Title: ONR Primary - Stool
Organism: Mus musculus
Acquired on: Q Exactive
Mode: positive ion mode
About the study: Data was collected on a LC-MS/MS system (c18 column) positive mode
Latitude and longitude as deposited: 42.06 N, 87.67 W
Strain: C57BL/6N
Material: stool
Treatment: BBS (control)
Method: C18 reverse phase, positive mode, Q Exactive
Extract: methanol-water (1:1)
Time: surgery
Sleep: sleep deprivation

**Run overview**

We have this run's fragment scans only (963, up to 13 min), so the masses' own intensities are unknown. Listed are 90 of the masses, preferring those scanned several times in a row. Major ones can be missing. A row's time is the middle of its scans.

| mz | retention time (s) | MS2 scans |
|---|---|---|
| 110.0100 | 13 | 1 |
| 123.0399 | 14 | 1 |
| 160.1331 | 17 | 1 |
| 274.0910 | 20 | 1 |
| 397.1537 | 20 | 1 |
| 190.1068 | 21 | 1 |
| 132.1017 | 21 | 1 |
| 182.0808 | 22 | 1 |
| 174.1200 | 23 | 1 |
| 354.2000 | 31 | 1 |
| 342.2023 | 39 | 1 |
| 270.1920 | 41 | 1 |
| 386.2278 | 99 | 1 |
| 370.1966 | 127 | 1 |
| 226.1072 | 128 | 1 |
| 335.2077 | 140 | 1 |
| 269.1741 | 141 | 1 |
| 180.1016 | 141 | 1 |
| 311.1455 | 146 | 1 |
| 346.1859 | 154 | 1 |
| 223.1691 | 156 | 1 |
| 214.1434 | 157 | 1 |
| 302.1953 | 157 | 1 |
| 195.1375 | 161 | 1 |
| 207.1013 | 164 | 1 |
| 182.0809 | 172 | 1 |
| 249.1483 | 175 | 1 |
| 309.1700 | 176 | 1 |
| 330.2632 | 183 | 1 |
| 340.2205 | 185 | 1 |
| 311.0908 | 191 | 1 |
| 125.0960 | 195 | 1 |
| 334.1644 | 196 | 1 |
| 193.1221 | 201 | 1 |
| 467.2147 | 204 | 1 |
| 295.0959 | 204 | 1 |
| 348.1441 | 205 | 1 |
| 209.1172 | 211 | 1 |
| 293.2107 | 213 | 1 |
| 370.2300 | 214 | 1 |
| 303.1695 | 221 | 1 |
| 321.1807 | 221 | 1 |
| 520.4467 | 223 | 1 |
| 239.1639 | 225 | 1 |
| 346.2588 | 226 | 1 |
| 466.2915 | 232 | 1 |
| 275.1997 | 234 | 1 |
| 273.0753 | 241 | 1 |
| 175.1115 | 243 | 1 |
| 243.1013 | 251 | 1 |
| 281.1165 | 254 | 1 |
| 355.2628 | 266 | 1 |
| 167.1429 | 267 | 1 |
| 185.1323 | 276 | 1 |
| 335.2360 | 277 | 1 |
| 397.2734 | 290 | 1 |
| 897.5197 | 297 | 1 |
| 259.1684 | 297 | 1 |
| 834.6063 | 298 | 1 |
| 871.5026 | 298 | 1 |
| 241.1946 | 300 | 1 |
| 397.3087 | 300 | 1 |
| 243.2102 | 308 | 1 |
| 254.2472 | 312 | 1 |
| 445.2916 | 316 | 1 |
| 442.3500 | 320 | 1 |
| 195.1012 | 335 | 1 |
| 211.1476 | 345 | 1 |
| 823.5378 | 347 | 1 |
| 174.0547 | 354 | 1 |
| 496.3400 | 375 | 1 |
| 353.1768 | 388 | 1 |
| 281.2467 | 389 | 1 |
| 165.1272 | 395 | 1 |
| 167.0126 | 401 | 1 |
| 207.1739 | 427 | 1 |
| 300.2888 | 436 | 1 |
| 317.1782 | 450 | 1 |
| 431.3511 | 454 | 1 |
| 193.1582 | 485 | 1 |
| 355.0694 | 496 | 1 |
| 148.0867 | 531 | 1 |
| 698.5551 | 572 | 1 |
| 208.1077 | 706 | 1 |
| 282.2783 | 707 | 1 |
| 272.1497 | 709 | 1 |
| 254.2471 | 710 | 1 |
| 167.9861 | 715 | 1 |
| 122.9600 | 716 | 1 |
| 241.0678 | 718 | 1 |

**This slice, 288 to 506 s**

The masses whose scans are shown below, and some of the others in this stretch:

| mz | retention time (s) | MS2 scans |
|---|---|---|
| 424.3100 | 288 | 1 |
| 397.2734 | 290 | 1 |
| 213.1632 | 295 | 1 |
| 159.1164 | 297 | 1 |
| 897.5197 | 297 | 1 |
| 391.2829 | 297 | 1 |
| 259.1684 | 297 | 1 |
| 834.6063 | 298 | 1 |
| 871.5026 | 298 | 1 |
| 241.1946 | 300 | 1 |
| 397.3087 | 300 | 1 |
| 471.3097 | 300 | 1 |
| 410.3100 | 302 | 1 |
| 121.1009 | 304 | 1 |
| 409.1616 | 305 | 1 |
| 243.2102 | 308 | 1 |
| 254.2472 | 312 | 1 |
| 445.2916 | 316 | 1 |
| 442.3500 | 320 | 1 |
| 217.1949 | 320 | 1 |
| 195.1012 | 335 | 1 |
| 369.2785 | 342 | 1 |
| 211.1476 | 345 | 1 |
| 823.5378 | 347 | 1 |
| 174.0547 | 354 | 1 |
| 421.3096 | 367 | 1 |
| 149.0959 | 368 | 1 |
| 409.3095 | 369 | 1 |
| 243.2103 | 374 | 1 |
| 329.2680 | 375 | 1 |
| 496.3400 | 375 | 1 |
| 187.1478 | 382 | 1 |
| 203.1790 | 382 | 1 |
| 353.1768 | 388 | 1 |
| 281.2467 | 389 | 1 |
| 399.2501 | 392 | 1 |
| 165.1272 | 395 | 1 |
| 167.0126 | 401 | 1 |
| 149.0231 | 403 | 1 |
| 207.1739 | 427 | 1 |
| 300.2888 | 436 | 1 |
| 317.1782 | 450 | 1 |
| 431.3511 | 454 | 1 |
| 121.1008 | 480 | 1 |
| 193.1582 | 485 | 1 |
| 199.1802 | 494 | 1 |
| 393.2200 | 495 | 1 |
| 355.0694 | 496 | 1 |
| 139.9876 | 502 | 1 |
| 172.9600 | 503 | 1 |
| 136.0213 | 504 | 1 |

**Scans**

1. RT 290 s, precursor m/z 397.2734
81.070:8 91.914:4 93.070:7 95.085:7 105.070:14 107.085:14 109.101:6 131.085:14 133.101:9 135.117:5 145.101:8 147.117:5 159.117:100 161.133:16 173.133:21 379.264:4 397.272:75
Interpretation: Best ion formula, uncertain: C26H37O3+.
Assigned peaks: 81.070 C6H9+; 93.070 C7H9+; 95.085 C7H11+; 105.070 C8H9+; 107.085 C8H11+; 109.101 C8H13+; 131.085 C10H11+; 133.101 C10H13+; 135.117 C10H15+; 145.101 C11H13+; 147.117 C11H15+; 159.117 C12H15+; 161.133 C12H17+; 173.133 C13H17+; 379.264 C26H35O2+ (H2O lost); 397.272 C26H37O3+ precursor

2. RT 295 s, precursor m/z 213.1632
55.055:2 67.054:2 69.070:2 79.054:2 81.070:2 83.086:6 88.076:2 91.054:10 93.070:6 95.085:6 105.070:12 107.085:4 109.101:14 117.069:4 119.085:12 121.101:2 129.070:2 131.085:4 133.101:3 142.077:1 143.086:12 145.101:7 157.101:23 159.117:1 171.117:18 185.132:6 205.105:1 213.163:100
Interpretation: The ion is C16H21+.
Assigned peaks: 55.055 C4H7+; 67.054 C5H7+; 69.070 C5H9+; 79.054 C6H7+; 81.070 C6H9+; 83.086 C6H11+; 91.054 C7H7+; 93.070 C7H9+; 95.085 C7H11+; 105.070 C8H9+; 107.085 C8H11+; 109.101 C8H13+; 117.069 C9H9+ (C7H12 lost); 119.085 C9H11+ (C7H10 lost); 121.101 C9H13+ (C7H8 lost); 129.070 C10H9+ (C6H12 lost); 131.085 C10H11+ (C6H10 lost); 133.101 C10H13+ (C6H8 lost); 143.086 C11H11+ (C5H10 lost); 145.101 C11H13+ (C5H8 lost); 157.101 C12H13+ (C4H8 lost); 159.117 C12H15+ (C4H6 lost); 171.117 C13H15+ (C3H6 lost); 185.132 C14H17+ (C2H4 lost); 213.163 C16H21+ precursor

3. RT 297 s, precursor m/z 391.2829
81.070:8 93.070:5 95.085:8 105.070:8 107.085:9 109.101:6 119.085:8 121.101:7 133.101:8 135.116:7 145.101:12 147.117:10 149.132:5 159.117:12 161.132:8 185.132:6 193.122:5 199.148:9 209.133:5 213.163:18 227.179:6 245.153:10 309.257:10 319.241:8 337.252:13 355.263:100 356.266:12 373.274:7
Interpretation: Neutral formula C24H40O5 ([M+H-H2O]+); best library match cholic acid, SMILES CC(CCC(=O)O)C1CCC2C3C(O)CC4CC(O)CCC4(C)C3CC(O)C12C. The isomer 1,3,12-Trihydroxycholan-24-oic acid (CC(CCC(=O)O)C1CCC2C3CCC4CC(O)CC(O)C4(C)C3CC(O)C12C) fits about as well.
Assigned peaks: 95.085 C7H11+; 105.070 C8H9+; 107.085 C8H11+; 109.101 C8H13+; 119.085 C9H11+; 121.101 C9H13+; 133.101 C10H13+; 135.116 C10H15+; 145.101 C11H13+; 147.117 C11H15+; 149.132 C11H17+; 159.117 C12H15+; 161.132 C12H17+; 185.132 C14H17+; 193.122 C12H17O2+; 199.148 C15H19+; 213.163 C16H21+; 227.179 C17H23+; 245.153 C16H21O2+; 309.257 C23H33+; 319.241 C24H31+; 337.252 C24H33O+ (3 H2O lost); 355.263 C24H35O2+ (2 H2O lost)

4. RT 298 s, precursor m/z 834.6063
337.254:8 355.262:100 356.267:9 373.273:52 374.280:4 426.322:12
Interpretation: Elutes with scan 3, and together they fit one molecule, C24H40O5, as [M+H-H2O]+ there and [2M+NH4]+ here. The ion is then C48H84NO10+.
Assigned peaks: 355.262 C24H35O2+; 373.273 C24H37O3+; 426.322 C24H44NO5+

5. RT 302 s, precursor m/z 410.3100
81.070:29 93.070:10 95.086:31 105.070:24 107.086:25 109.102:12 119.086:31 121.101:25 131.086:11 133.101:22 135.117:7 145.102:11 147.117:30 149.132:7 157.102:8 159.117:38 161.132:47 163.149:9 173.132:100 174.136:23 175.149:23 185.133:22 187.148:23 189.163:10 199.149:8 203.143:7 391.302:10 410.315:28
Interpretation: Low-mass fragments fit 173.132 C13H17+, 161.132 C12H17+, 149.132 C11H17+, 147.117 C11H15+, 145.102 C11H13+, 135.117 C10H15+, 133.101 C10H13+, 131.086 C10H11+, 121.101 C9H13+, 119.086 C9H11+, 109.102 C8H13+, 107.086 C8H11+, 105.070 C8H9+, 95.086 C7H11+, 93.070 C7H9+, 81.070 C6H9+.

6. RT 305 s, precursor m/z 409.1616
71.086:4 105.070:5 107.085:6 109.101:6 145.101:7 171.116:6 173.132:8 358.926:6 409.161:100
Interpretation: Best ion formula, uncertain: C22H26NaO6+. This scan alone may not settle the call.
Assigned peaks: 71.086 C5H11+; 105.070 C8H9+; 107.085 C8H11+; 109.101 C8H13+; 145.101 C11H13+; 171.116 C13H15+; 173.132 C13H17+; 409.161 C22H26NaO6+ precursor

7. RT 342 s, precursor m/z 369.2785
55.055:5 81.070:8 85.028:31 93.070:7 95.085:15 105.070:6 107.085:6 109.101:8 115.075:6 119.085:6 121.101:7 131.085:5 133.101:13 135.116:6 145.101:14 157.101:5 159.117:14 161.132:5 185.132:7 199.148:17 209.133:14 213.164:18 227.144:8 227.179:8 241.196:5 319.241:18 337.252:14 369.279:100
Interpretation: Ion C25H37O2+, likely [M+H-2H2O]+ of C25H40O4; structure open.
Assigned peaks: 55.055 C4H7+; 81.070 C6H9+; 85.028 C4H5O2+; 93.070 C7H9+; 95.085 C7H11+; 105.070 C8H9+; 107.085 C8H11+; 109.101 C8H13+; 115.075 C6H11O2+; 119.085 C9H11+; 121.101 C9H13+; 131.085 C10H11+; 133.101 C10H13+; 135.116 C10H15+; 145.101 C11H13+; 157.101 C12H13+; 159.117 C12H15+; 161.132 C12H17+; 185.132 C14H17+; 199.148 C15H19+; 209.133 C16H17+; 213.164 C16H21+; 227.179 C17H23+; 241.196 C18H25+; 319.241 C24H31+; 337.252 C24H33O+ (CH4O lost); 369.279 C25H37O2+ precursor

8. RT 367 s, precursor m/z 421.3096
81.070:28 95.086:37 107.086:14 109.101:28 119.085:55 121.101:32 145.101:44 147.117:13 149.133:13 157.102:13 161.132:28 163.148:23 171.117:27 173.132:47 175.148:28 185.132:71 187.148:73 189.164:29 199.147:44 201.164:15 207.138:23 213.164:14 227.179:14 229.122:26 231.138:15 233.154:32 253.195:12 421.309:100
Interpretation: The ion is C29H41O2+.
Assigned peaks: 81.070 C6H9+; 95.086 C7H11+; 107.086 C8H11+; 109.101 C8H13+; 119.085 C9H11+; 121.101 C9H13+; 145.101 C11H13+; 147.117 C11H15+; 149.133 C11H17+; 157.102 C12H13+; 161.132 C12H17+; 163.148 C12H19+; 171.117 C13H15+; 173.132 C13H17+; 175.148 C13H19+; 185.132 C14H17+; 187.148 C14H19+; 189.164 C14H21+; 199.147 C15H19+; 201.164 C15H21+; 207.138 C13H19O2+; 213.164 C16H21+; 227.179 C17H23+; 229.122 C15H17O2+; 231.138 C15H19O2+; 233.154 C15H21O2+; 253.195 C19H25+; 421.309 C29H41O2+ precursor

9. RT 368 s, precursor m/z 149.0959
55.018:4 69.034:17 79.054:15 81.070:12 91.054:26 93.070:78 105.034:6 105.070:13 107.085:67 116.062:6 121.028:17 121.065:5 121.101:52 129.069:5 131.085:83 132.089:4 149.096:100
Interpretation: The ion is C10H13O+.
Assigned peaks: 55.018 C3H3O+ (C7H10 lost); 69.034 C4H5O+ (C6H8 lost); 79.054 C6H7+ (C4H6O lost); 81.070 C6H9+ (C4H4O lost); 91.054 C7H7+ (C3H6O lost); 93.070 C7H9+ (C3H4O lost); 105.034 C7H5O+ (C3H8 lost); 105.070 C8H9+ (C2H4O lost); 107.085 C8H11+ (C2H2O lost); 121.065 C8H9O+ (C2H4 lost); 121.101 C9H13+ (CO lost); 131.085 C10H11+ (H2O lost); 149.096 C10H13O+ precursor

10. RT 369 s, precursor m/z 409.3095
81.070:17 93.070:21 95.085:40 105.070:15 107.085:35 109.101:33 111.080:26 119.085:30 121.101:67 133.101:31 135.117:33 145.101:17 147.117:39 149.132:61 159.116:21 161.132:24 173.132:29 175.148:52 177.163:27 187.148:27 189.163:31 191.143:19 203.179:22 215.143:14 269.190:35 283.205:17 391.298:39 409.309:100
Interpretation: The ion is C28H41O2+.
Assigned peaks: 81.070 C6H9+; 93.070 C7H9+; 95.085 C7H11+; 105.070 C8H9+; 107.085 C8H11+; 109.101 C8H13+; 111.080 C7H11O+; 119.085 C9H11+; 121.101 C9H13+; 133.101 C10H13+; 135.117 C10H15+; 145.101 C11H13+; 147.117 C11H15+; 149.132 C11H17+; 159.116 C12H15+; 161.132 C12H17+; 173.132 C13H17+; 175.148 C13H19+; 177.163 C13H21+; 187.148 C14H19+; 189.163 C14H21+; 191.143 C13H19O+; 203.179 C15H23+; 215.143 C15H19O+; 269.190 C19H25O+; 283.205 C20H27O+; 391.298 C28H39O+ (H2O lost); 409.309 C28H41O2+ precursor

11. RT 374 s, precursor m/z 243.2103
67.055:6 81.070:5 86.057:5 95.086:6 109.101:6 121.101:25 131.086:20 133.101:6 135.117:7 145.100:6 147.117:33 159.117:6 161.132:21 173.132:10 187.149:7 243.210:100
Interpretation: The ion is C18H27+.
Assigned peaks: 67.055 C5H7+; 81.070 C6H9+; 95.086 C7H11+; 109.101 C8H13+; 121.101 C9H13+; 131.086 C10H11+; 133.101 C10H13+; 135.117 C10H15+; 145.100 C11H13+ (C7H14 lost); 147.117 C11H15+ (C7H12 lost); 159.117 C12H15+ (C6H12 lost); 161.132 C12H17+ (C6H10 lost); 173.132 C13H17+ (C5H10 lost); 187.149 C14H19+ (C4H8 lost); 243.210 C18H27+ precursor
Ranked candidates for C18H28O [M+H-H2O]+: 0.04 CCC=CCC=CCC=CC=CC(O)CC=CCC (in silico); 0.03 CCC=CCC=CC=CC(O)CC=CCC=CCC (in silico); 0.03 CCC=CCC=CCC=CCC=CC=CC(O)CC (in silico); 0.90 not listed

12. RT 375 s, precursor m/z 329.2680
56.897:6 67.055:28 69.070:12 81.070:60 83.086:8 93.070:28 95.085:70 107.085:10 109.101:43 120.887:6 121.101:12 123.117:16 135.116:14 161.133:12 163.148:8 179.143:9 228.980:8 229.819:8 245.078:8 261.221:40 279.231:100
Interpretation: Ion C19H37O4+, likely [M+H]+ of C19H36O4; structure open.
Assigned peaks: 67.055 C5H7+; 69.070 C5H9+; 81.070 C6H9+; 83.086 C6H11+; 93.070 C7H9+; 95.085 C7H11+; 107.085 C8H11+; 109.101 C8H13+; 121.101 C9H13+; 123.117 C9H15+; 135.116 C10H15+; 161.133 C12H17+; 163.148 C12H19+; 179.143 C12H19O+; 261.221 C18H29O+; 279.231 C18H31O2+

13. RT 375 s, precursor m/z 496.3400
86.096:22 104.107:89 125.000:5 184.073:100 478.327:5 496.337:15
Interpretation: lysophosphatidylcholine; LPC 16:0; C24H50NO7P; [M+H]+.
Assigned peaks: 86.096 C5H12N+; 104.107 C5H14NO+; 125.000 C2H6O4P+; 184.073 C5H15NO4P+; 478.327 C24H49NO6P+ (H2O lost); 496.337 C24H51NO7P+ precursor

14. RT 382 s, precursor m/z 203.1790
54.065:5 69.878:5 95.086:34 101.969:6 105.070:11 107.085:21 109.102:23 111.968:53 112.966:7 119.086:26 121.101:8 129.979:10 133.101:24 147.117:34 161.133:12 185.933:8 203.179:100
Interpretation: The ion is C15H23+.
Assigned peaks: 95.086 C7H11+; 105.070 C8H9+ (C7H14 lost); 107.085 C8H11+ (C7H12 lost); 109.102 C8H13+ (C7H10 lost); 119.086 C9H11+ (C6H12 lost); 121.101 C9H13+ (C6H10 lost); 133.101 C10H13+ (C5H10 lost); 147.117 C11H15+ (C4H8 lost); 161.133 C12H17+ (C3H6 lost); 203.179 C15H23+ precursor

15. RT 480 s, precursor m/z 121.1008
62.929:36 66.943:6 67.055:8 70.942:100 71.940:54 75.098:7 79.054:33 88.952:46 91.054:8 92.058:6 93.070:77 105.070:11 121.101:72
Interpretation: The ion is C9H13+.

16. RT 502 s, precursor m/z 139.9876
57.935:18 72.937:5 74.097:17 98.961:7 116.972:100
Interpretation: Reads as inorganic or metal-containing ion.

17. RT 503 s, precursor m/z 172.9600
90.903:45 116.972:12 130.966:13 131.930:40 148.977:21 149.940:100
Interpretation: Reads as inorganic or metal-containing ion.

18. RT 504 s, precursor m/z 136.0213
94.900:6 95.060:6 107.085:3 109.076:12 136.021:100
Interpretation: Reads as inorganic or metal-containing ion. This scan alone may not settle the call.

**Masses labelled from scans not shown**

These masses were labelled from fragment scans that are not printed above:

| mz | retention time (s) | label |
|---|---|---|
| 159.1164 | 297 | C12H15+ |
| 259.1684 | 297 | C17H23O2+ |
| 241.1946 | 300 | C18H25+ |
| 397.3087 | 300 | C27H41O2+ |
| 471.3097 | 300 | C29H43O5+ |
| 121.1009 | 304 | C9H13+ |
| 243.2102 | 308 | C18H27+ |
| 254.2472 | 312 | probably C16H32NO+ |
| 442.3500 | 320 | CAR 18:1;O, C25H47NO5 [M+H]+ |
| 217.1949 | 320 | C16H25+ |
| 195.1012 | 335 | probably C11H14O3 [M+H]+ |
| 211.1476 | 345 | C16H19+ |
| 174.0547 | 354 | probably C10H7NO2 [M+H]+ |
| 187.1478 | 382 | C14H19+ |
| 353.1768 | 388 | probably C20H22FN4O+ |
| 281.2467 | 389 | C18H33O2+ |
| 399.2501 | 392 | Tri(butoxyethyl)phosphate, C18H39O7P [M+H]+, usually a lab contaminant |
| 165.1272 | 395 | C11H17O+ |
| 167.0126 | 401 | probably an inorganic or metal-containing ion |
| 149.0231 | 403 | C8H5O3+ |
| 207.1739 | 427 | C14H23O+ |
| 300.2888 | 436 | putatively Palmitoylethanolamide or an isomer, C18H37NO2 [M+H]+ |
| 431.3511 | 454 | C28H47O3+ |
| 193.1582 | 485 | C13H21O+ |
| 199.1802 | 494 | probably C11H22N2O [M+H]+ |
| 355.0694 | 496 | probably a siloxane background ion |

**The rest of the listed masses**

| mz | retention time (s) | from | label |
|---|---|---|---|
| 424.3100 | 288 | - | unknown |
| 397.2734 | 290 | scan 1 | tentatively C26H37O3+ |
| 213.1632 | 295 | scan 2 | C16H21+ |
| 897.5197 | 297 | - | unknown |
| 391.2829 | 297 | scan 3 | putatively cholic acid or an isomer, C24H40O5 [M+H-H2O]+ |
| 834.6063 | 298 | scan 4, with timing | probably [2M+NH4]+ of the molecule that gives 391.2829 (putatively cholic acid or an isomer) |
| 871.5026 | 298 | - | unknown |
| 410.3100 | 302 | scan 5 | unknown |
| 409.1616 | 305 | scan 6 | tentatively C22H26NaO6+ |
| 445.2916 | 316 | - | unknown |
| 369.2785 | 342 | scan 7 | probably C25H40O4 [M+H-2H2O]+ |
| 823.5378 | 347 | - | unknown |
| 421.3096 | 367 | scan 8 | C29H41O2+ |
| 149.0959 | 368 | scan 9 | C10H13O+ |
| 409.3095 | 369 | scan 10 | C28H41O2+ |
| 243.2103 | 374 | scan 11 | C18H27+ |
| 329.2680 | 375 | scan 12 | probably C19H36O4 [M+H]+ |
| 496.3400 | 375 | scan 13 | LPC 16:0, C24H50NO7P [M+H]+ |
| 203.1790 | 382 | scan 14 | C15H23+ |
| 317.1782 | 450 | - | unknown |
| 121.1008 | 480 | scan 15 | probably C9H13+ |
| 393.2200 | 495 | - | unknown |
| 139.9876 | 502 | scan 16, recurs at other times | probably an inorganic or metal-containing ion (perhaps background, or a peak's tail) |
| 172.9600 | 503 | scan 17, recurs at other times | probably an inorganic or metal-containing ion (perhaps background, or a peak's tail) |
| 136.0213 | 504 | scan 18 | probably an inorganic or metal-containing ion |

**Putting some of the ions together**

- At 297 s, 2 masses probably come from one molecule, putatively cholic acid or an isomer (C24H40O5): 391.2829 [M+H-H2O]+ and 834.6063 [2M+NH4]+.